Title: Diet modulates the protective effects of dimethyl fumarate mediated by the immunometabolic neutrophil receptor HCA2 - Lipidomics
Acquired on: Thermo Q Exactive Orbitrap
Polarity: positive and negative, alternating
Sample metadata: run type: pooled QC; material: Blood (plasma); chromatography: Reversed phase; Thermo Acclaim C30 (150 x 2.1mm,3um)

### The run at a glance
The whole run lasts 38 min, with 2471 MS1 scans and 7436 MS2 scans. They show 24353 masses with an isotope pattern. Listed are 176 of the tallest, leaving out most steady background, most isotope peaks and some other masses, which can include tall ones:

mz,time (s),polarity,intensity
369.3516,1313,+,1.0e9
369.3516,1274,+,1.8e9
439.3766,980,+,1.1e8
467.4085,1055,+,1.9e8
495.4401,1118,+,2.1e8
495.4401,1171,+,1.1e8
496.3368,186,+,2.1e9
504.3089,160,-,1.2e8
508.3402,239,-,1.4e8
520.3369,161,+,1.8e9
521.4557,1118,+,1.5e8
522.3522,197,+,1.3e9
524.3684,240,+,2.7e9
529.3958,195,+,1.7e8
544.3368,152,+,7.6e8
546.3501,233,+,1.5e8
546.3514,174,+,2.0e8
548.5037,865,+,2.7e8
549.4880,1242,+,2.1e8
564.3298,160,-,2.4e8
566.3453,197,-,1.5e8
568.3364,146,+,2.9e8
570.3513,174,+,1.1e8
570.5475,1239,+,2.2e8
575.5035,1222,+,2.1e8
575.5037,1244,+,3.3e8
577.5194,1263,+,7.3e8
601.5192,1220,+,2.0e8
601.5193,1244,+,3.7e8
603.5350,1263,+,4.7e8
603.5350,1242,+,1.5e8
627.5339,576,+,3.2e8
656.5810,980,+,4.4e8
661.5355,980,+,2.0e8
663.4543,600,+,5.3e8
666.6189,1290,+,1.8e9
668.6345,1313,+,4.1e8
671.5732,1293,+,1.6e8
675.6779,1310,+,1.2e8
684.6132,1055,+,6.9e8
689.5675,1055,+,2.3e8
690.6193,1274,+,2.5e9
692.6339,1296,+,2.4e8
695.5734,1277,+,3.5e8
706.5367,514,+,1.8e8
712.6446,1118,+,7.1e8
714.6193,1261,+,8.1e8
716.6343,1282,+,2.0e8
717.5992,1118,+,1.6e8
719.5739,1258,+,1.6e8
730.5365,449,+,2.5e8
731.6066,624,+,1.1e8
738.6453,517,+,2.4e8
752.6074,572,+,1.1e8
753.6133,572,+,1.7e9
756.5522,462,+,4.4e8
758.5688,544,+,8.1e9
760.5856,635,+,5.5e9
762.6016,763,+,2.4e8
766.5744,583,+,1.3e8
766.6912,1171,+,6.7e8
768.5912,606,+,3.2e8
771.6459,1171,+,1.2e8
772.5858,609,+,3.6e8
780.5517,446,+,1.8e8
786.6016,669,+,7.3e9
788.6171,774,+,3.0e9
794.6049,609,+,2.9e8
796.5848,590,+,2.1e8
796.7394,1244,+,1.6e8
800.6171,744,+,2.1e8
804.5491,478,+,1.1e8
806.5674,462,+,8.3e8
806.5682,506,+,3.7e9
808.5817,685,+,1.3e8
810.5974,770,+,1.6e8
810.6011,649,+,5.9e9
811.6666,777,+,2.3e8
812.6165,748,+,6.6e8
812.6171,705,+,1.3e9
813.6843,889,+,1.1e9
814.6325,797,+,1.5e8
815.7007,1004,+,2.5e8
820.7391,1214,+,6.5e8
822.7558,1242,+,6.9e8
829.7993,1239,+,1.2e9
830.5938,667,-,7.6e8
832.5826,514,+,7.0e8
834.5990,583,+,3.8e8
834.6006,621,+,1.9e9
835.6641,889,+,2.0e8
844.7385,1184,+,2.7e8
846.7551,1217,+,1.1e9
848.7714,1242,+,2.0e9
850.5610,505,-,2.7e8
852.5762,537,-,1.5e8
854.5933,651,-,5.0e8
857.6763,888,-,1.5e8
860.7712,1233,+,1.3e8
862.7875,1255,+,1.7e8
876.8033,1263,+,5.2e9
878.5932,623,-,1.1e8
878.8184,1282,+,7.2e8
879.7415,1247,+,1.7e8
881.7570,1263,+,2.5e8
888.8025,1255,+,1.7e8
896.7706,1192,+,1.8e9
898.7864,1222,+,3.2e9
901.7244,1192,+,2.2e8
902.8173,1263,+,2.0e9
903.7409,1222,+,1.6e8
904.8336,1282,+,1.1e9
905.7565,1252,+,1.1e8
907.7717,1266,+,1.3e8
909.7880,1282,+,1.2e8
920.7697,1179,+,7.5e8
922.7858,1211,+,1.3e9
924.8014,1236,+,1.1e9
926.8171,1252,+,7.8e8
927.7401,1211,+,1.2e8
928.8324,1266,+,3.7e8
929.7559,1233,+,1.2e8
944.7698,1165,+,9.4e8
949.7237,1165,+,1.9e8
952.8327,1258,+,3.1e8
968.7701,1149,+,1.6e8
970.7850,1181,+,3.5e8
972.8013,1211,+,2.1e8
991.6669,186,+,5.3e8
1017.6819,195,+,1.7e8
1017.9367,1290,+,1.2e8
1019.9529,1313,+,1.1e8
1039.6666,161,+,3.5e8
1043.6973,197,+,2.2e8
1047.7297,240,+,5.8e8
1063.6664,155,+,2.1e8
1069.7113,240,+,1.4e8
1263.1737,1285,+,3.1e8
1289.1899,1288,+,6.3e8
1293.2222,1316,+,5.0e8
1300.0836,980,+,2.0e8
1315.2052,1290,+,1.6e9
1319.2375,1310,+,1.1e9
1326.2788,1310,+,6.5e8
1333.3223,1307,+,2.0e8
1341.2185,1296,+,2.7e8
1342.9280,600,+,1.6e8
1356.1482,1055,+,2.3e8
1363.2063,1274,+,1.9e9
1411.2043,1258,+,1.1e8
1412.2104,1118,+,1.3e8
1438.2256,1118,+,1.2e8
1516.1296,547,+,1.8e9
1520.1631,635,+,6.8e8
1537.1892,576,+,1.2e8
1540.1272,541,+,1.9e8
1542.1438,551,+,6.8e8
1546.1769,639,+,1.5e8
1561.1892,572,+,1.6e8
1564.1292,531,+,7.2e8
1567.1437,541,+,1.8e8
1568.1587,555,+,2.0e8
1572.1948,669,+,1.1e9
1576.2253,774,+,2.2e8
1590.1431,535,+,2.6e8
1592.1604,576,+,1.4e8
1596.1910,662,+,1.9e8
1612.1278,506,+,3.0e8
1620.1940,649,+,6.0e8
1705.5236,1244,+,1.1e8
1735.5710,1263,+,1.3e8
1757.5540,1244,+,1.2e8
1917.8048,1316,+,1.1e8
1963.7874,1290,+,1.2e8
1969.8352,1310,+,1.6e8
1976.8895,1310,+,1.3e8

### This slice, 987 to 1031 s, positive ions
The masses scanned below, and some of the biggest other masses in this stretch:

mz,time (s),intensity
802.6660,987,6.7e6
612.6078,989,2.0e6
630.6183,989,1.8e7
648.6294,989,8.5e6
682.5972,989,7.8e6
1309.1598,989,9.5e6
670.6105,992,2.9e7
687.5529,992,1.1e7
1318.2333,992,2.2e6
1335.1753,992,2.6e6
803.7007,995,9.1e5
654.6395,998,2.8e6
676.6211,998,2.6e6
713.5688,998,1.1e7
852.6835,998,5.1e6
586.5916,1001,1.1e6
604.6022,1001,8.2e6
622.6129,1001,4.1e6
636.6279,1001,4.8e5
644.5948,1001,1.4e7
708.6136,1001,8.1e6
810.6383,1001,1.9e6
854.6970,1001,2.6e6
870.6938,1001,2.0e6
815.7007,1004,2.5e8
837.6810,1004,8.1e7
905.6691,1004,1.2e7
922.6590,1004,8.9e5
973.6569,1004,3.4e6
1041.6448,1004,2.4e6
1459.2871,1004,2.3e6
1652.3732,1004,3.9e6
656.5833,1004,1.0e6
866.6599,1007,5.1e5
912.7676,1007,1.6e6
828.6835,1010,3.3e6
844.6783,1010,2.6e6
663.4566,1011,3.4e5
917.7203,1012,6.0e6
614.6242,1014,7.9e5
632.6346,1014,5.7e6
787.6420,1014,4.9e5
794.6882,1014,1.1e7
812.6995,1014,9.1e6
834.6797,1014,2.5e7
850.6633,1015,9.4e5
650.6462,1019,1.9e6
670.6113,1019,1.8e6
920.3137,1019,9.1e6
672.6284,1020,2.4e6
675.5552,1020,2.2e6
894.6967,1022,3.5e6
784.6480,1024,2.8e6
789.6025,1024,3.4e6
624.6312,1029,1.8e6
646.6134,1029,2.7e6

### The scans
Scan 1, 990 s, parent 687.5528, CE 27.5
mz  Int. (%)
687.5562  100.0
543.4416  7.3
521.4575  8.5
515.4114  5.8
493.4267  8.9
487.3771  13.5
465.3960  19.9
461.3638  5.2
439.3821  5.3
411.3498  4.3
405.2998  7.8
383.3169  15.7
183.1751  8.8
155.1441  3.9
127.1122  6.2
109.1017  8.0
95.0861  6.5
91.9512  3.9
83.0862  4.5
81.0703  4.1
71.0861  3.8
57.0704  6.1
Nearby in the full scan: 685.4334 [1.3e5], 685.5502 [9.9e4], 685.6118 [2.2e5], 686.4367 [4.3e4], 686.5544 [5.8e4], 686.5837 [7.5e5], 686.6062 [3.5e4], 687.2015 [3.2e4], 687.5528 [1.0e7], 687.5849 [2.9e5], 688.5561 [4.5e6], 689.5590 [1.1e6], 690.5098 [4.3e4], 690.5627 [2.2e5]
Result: Likely formula C41H76O6 ([M+Na]+, ion C41H76NaO6+). Estimated probability 0.96. Class: Glycerolipids.
Annotated peaks: 57.0704: C4H9+; 71.0861: C5H11+; 81.0703: C6H9+; 83.0862: C6H11+; 95.0861: C7H11+; 109.1017: C8H13+; 127.1122: C8H15O+; 155.1441: C10H19O+; 183.1751: C12H23O+; 411.3498: C25H47O4+; 439.3821: C27H51O4+; 487.3771: C29H52NaO4+; 515.4114: C31H56NaO4+; 543.4416: C33H60NaO4+; 687.5562: precursor

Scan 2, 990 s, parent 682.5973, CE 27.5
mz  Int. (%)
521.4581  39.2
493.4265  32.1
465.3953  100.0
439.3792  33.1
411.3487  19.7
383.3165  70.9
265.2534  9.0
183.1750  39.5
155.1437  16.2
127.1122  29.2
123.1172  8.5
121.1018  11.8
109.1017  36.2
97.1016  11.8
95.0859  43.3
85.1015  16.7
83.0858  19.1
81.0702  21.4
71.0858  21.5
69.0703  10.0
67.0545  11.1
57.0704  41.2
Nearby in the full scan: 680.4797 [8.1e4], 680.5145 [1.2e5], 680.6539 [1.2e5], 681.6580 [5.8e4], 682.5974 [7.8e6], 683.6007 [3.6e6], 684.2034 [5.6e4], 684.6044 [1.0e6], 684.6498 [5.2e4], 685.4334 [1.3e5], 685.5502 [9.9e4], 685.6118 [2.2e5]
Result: Appears at about the same time as scan 1, and together they fit one molecule, C41H76O6, as [M+Na]+ there and [M+NH4]+ here. [M+NH4]+ of TG 38:1, C41H76O6 (rule-based lipid annotation). Only the total of carbons and double bonds is known.
Annotated peaks: 57.0704: C4H9+; 67.0545: C5H7+; 69.0703: C5H9+; 71.0858: C5H11+; 81.0702: C6H9+; 83.0858: C6H11+; 85.1015: C6H13+; 95.0859: C7H11+; 97.1016: C7H13+; 109.1017: C8H13+; 121.1018: C9H13+; 123.1172: C9H15+; 127.1122: C8H15O+; 155.1437: C10H19O+; 183.1750: C12H23O+; 265.2534: C18H33O+; 383.3165: C23H43O4+; 411.3487: C25H47O4+; 439.3792: C27H51O4+; 465.3953: C29H53O4+; 493.4265: C31H57O4+; 521.4581: C33H61O4+

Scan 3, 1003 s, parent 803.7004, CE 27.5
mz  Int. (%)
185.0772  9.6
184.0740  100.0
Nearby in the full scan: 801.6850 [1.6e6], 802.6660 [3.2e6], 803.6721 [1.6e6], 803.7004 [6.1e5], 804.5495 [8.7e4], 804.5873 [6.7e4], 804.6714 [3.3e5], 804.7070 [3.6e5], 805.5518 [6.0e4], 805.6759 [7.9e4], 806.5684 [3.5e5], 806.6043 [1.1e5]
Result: Likely formula C46H95N2O6P ([M+H]+, ion C46H96N2O6P+). Estimated probability 1.00. Class: Sphingolipids.
Annotated peaks: 184.0740: C5H15NO4P+

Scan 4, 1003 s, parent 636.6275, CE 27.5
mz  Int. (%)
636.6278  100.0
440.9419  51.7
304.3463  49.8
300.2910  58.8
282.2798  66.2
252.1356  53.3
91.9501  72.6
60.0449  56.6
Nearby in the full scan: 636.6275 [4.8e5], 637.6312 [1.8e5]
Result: Best ion formula, uncertain: C41H82NO3+.

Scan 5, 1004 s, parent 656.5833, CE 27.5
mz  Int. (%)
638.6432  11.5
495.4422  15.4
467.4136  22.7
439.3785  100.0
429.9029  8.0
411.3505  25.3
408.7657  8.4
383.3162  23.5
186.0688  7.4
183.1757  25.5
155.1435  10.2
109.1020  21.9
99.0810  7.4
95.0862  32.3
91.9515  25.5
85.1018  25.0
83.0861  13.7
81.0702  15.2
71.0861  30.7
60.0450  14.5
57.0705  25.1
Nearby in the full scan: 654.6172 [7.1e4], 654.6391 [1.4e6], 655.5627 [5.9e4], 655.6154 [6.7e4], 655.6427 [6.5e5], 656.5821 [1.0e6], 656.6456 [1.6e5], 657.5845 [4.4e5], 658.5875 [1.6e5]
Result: The ion is C39H78NO6+. Estimated probability 1.00. Class: Glycerolipids.
Annotated peaks: 57.0705: C4H9+; 71.0861: C5H11+; 81.0702: C6H9+; 83.0861: C6H11+; 85.1018: C6H13+; 95.0862: C7H11+; 99.0810: C6H11O+; 109.1020: C8H13+; 155.1435: C10H19O+; 183.1757: C12H23O+; 383.3162: C23H43O4+; 411.3505: C25H47O4+; 439.3785: C27H51O4+; 467.4136: C29H55O4+; 495.4422: C31H59O4+

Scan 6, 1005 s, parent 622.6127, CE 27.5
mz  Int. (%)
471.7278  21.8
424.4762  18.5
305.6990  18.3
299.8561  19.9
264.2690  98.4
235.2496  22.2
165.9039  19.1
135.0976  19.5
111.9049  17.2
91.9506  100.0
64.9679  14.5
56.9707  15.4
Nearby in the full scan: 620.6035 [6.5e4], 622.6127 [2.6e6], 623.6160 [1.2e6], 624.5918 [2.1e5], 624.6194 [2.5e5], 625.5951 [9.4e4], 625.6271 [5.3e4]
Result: Best ion formula, uncertain: C40H80NO3+. Some main peaks are unassigned, so the spectrum may be mixed.

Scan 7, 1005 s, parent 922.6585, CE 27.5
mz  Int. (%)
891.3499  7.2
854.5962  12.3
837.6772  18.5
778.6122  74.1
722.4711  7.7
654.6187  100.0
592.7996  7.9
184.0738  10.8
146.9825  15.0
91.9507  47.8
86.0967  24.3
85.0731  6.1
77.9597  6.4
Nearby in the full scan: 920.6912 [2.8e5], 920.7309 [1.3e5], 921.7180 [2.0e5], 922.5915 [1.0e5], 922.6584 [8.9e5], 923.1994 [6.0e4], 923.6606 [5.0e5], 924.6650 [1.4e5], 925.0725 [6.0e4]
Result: Neutral losses: C5H8 to 854.5962. Small ions: 86.0967 C5H12N+.

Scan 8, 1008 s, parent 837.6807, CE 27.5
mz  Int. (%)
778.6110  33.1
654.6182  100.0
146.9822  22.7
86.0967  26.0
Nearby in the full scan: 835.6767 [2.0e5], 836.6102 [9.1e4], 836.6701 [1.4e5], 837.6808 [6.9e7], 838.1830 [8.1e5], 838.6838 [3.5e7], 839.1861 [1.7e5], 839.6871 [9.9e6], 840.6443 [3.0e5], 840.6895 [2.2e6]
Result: Likely the lipid SM 42:1;O2 (C47H95N2O6P, [M+Na]+). Estimated probability 0.84.
Annotated peaks: 86.0967: C5H12N+; 146.9822: C2H5NaO4P+; 778.6110: C44H86NNaO6P+ loss of C3H9N

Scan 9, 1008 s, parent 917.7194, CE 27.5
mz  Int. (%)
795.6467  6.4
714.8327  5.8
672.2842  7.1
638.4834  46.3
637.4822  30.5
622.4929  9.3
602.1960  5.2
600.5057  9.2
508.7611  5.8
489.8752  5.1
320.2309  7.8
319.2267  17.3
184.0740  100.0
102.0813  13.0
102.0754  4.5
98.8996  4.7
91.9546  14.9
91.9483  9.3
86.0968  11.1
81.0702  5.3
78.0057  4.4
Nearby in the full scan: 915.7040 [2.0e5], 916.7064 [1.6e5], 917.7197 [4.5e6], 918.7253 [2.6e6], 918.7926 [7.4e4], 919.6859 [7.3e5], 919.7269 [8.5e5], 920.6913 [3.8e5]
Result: Small ions: 86.0968 C5H12N+, 81.0702 C6H9+.

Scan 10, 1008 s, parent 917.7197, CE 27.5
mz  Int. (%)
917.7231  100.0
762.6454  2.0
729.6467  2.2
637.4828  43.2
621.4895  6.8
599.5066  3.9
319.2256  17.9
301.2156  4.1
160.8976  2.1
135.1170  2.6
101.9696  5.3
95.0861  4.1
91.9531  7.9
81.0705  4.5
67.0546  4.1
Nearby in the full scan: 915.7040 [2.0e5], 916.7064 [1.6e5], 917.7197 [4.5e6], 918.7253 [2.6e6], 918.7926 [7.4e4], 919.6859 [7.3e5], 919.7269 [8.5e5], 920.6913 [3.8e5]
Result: Likely formula C57H98O7 ([M+Na]+, ion C57H98NaO7+). Estimated probability 0.72.
Annotated peaks: 67.0546: C5H7+; 81.0705: C6H9+; 95.0861: C7H11+; 135.1170: C10H15+; 319.2256: C18H32NaO3+; 729.6467: C47H85O5+; 917.7231: precursor

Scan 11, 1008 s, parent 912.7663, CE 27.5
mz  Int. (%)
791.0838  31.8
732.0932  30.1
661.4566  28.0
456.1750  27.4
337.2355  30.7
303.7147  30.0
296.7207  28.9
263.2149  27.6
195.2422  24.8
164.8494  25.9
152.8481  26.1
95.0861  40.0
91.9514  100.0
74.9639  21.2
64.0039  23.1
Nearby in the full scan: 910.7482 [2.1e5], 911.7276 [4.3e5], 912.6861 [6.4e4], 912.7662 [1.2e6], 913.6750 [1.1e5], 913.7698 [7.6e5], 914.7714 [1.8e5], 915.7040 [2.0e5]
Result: Comes out with scan 10, and the two masses fit one molecule, C57H98O7, as [M+Na]+ there and [M+NH4]+ here. That would make the ion C57H102NO7+.

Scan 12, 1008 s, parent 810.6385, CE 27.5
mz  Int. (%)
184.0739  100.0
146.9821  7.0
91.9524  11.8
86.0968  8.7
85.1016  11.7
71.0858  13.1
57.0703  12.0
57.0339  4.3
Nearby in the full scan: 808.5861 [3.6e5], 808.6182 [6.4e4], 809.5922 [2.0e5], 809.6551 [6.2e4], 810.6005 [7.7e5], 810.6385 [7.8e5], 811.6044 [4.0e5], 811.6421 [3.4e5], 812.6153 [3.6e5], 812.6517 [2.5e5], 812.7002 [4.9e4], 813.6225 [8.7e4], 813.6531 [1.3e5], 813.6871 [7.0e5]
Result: Best ion formula, uncertain: C47H89NO7P+. Estimated probability 0.72. Class: Glycerophospholipids.
Annotated peaks: 57.0339: C3H5O+; 57.0703: C4H9+; 71.0858: C5H11+; 85.1016: C6H13+; 86.0968: C5H12N+; 184.0739: C5H15NO4P+

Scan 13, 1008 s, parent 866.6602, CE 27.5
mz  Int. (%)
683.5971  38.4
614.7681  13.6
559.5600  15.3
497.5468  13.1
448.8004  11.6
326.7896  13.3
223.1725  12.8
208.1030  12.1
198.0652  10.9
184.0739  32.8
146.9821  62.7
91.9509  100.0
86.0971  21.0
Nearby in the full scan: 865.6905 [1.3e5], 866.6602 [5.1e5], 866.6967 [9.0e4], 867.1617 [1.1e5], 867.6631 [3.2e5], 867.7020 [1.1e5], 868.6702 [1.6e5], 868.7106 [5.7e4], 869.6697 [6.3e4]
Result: The ion is C48H94NNaO8P+. Estimated probability 0.94. Class: Glycerophospholipids.
Annotated peaks: 86.0971: C5H12N+; 146.9821: C2H5NaO4P+

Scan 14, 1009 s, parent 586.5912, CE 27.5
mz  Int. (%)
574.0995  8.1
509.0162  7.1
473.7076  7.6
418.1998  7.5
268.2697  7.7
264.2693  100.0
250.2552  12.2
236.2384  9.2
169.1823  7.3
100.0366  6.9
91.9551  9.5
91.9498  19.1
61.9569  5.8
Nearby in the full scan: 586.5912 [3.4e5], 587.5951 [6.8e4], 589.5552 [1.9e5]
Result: Best ion formula, uncertain: C40H76NO+. Another ion of the same compound would help confirm this. Estimated probability 0.74.
Annotated peaks: 236.2384: C16H30N+; 250.2552: C17H32N+; 264.2693: C18H34N+

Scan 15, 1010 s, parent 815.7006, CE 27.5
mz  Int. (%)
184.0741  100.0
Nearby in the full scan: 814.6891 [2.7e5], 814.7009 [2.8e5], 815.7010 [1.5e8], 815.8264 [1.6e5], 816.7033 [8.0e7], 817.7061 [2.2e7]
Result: Comes out with scan 8, and together they fit one molecule, C47H95N2O6P, as [M+Na]+ there and [M+H]+ here. The ion is then C47H96N2O6P+.
Annotated peaks: 184.0741: C5H15NO4P+

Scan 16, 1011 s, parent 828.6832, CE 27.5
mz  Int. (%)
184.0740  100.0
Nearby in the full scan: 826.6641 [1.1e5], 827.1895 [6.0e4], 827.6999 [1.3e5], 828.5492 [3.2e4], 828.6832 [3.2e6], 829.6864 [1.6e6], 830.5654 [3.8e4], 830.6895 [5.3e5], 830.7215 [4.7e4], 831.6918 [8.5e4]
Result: Likely formula C48H94NO7P ([M+H]+, ion C48H95NO7P+). Estimated probability 1.00. Class: Glycerophospholipids.
Annotated peaks: 184.0740: C5H15NO4P+

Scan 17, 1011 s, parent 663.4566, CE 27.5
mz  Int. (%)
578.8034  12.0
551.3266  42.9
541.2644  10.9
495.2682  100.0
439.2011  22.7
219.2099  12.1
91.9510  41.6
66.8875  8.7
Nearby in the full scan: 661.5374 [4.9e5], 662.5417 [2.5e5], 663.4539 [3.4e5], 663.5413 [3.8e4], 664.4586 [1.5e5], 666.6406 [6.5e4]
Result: The ion is C42H64O4P+. This scan alone may not settle the call.

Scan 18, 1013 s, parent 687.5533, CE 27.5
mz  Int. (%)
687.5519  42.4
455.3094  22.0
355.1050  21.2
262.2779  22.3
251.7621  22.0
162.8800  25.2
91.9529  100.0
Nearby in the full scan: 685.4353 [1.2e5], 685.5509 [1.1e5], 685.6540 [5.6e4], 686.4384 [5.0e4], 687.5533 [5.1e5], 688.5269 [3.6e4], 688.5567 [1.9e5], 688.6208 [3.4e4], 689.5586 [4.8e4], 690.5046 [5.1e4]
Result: This mass peaks at the same time as that of scan 2, and the two masses fit one molecule, C41H76O6, as [M+NH4]+ there and [M+Na]+ here. So this ion is probably C41H76NaO6+.

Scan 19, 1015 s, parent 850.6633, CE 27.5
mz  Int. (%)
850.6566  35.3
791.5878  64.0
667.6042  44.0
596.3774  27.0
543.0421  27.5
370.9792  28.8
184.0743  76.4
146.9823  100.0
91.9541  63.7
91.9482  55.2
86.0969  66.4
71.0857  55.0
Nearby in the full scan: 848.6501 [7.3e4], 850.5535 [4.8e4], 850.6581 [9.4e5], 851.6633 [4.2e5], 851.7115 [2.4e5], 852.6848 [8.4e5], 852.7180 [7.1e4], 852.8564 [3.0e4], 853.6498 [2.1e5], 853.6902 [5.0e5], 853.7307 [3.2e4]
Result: Likely the lipid PC O-40:2 (C48H94NO7P, [M+Na]+). Estimated probability 0.72.
Annotated peaks: 71.0857: C5H11+; 86.0969: C5H12N+; 146.9823: C2H5NaO4P+

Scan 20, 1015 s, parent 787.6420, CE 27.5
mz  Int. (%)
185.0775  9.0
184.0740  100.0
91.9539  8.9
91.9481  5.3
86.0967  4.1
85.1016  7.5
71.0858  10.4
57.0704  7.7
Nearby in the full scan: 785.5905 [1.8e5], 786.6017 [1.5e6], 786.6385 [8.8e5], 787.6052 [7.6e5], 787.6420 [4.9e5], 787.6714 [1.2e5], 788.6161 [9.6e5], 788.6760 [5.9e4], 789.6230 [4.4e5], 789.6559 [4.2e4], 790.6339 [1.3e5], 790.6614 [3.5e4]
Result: [M+H]+ of PE O-40:2, C45H88NO7P. What was isolated is the M+1 isotope of that ion. Estimated probability 0.90. The spectrum may be mixed.

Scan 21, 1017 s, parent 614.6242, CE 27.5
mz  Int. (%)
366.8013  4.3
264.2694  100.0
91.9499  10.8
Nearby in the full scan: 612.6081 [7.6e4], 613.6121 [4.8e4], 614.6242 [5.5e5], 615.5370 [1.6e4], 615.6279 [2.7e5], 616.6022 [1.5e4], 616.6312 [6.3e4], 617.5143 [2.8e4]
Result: A weak lead: Cer 42:1;O2, C42H83NO3, [M+H-2H2O]+. This scan alone may not settle the call. Estimated probability 0.77.
Annotated peaks: 264.2694: C18H34N+

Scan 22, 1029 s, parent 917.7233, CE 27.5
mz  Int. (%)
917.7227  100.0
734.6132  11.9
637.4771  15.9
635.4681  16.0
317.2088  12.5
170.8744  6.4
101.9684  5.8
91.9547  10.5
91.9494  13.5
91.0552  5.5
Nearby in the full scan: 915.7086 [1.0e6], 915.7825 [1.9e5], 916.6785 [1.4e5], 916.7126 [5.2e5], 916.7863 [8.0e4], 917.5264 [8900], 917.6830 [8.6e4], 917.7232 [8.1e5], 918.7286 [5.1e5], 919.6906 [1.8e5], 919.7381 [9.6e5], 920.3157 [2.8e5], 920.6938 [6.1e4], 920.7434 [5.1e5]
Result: Best ion formula, uncertain: C57H98NaO7+. This scan alone may not settle the call.

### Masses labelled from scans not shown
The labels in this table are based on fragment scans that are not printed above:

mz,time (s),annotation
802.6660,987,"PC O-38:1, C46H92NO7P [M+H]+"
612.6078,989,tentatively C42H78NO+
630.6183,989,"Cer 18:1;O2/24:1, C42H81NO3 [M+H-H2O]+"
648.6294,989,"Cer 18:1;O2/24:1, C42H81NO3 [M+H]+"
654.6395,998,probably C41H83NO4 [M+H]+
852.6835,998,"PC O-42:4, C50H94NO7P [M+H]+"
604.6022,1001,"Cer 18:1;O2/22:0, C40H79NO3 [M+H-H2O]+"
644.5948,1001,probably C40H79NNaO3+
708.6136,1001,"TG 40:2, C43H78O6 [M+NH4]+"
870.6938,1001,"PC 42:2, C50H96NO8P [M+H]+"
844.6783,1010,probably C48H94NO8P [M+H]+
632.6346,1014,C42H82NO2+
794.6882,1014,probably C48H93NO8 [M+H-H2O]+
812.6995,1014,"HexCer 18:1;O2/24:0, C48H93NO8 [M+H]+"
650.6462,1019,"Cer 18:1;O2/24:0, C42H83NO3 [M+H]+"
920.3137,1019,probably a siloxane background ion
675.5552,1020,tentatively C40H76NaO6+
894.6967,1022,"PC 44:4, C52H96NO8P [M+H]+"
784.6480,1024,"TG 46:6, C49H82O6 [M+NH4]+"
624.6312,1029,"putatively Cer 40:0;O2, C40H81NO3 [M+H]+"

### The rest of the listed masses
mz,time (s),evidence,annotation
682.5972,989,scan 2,"TG 38:1, C41H76O6 [M+NH4]+"
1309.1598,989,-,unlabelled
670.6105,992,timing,probably [M+Na]+ of the molecule that gives 648.6294 (Cer 18:1;O2/24:1)
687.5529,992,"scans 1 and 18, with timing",probably [M+Na]+ of the molecule that gives 682.5972 (TG 38:1)
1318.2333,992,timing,probably [2M+Na]+ of the molecule that gives 648.6294 (Cer 18:1;O2/24:1)
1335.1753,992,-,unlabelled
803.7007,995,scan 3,probably C46H95N2O6P [M+H]+
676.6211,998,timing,probably [M+Na]+ of the molecule that gives 654.6395 (C41H83NO4)
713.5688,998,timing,probably [M+Na]+ of the molecule that gives 708.6136 (TG 40:2)
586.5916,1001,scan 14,tentatively C40H76NO+
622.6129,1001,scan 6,tentatively C40H80NO3+ (the spectrum may be mixed)
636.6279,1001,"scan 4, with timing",probably [M+H-H2O]+ of the molecule that gives 654.6395 (C41H83NO4)
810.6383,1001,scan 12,tentatively C47H89NO7P+
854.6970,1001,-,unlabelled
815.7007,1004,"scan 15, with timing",probably [M+H]+ of the molecule that gives 837.6810 (likely SM 42:1;O2)
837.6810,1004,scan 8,"likely SM 42:1;O2, C47H95N2O6P [M+Na]+"
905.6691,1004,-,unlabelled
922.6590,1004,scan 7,unlabelled
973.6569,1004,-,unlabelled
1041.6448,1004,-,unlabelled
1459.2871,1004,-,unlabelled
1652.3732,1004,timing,probably [2M+Na]+ of the molecule that gives 837.6810 (likely SM 42:1;O2)
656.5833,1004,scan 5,C39H78NO6+
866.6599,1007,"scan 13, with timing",probably [M+Na]+ of the molecule that gives 844.6783 (C48H94NO8P)
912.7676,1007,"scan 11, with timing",probably [M+NH4]+ of the molecule that gives 917.7203 (C57H98O7)
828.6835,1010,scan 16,probably C48H94NO7P [M+H]+
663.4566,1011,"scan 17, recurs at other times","probably C42H64O4P+ (perhaps background, or a peak's tail)"
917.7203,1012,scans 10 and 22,probably C57H98O7 [M+Na]+
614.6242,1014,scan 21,"tentatively Cer 42:1;O2, C42H83NO3 [M+H-2H2O]+"
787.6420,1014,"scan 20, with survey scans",probably an isotope peak of 786.6387
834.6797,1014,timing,probably [M+Na]+ of the molecule that gives 812.6995 (HexCer 18:1;O2/24:0)
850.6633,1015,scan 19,"likely PC O-40:2, C48H94NO7P [M+Na]+"
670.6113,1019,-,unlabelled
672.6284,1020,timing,probably [M+Na]+ of the molecule that gives 650.6462 (Cer 18:1;O2/24:0)
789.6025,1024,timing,probably [M+Na]+ of the molecule that gives 784.6480 (TG 46:6)
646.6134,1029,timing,probably [M+Na]+ of the molecule that gives 624.6312 (putatively Cer 40:0;O2)

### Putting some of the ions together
- At 989 s, 2 masses probably come from one molecule, TG 38:1 (C41H76O6): 682.5972 [M+NH4]+ and 687.5529 [M+Na]+.
- At 989 s, 3 masses probably come from one molecule, Cer 18:1;O2/24:1 (C42H81NO3): 648.6294 [M+H]+, 670.6105 [M+Na]+ and 1318.2333 [2M+Na]+.
- At 998 s, 3 masses probably come from one molecule, C41H83NO4: 654.6395 [M+H]+, 676.6211 [M+Na]+ and 636.6279 [M+H-H2O]+.
- At 1001 s, 2 masses probably come from one molecule, TG 40:2 (C43H78O6): 708.6136 [M+NH4]+ and 713.5688 [M+Na]+.
- At 1004 s, 3 masses probably come from one molecule, likely SM 42:1;O2 (C47H95N2O6P): 837.6810 [M+Na]+, 815.7007 [M+H]+ and 1652.3732 [2M+Na]+.
- At 1010 s, 2 masses probably come from one molecule, C48H94NO8P: 844.6783 [M+H]+ and 866.6599 [M+Na]+.
- At 1012 s, 2 masses probably come from one molecule, C57H98O7: 917.7203 [M+Na]+ and 912.7676 [M+NH4]+.
- At 1014 s, 2 masses probably come from one molecule, HexCer 18:1;O2/24:0 (C48H93NO8): 812.6995 [M+H]+ and 834.6797 [M+Na]+.
- At 1019 s, 2 masses probably come from one molecule, Cer 18:1;O2/24:0 (C42H83NO3): 650.6462 [M+H]+ and 672.6284 [M+Na]+.
- At 1024 s, 2 masses probably come from one molecule, TG 46:6 (C49H82O6): 784.6480 [M+NH4]+ and 789.6025 [M+Na]+.
- At 1029 s, 2 masses probably come from one molecule, putatively Cer 40:0;O2 (C40H81NO3): 624.6312 [M+H]+ and 646.6134 [M+Na]+.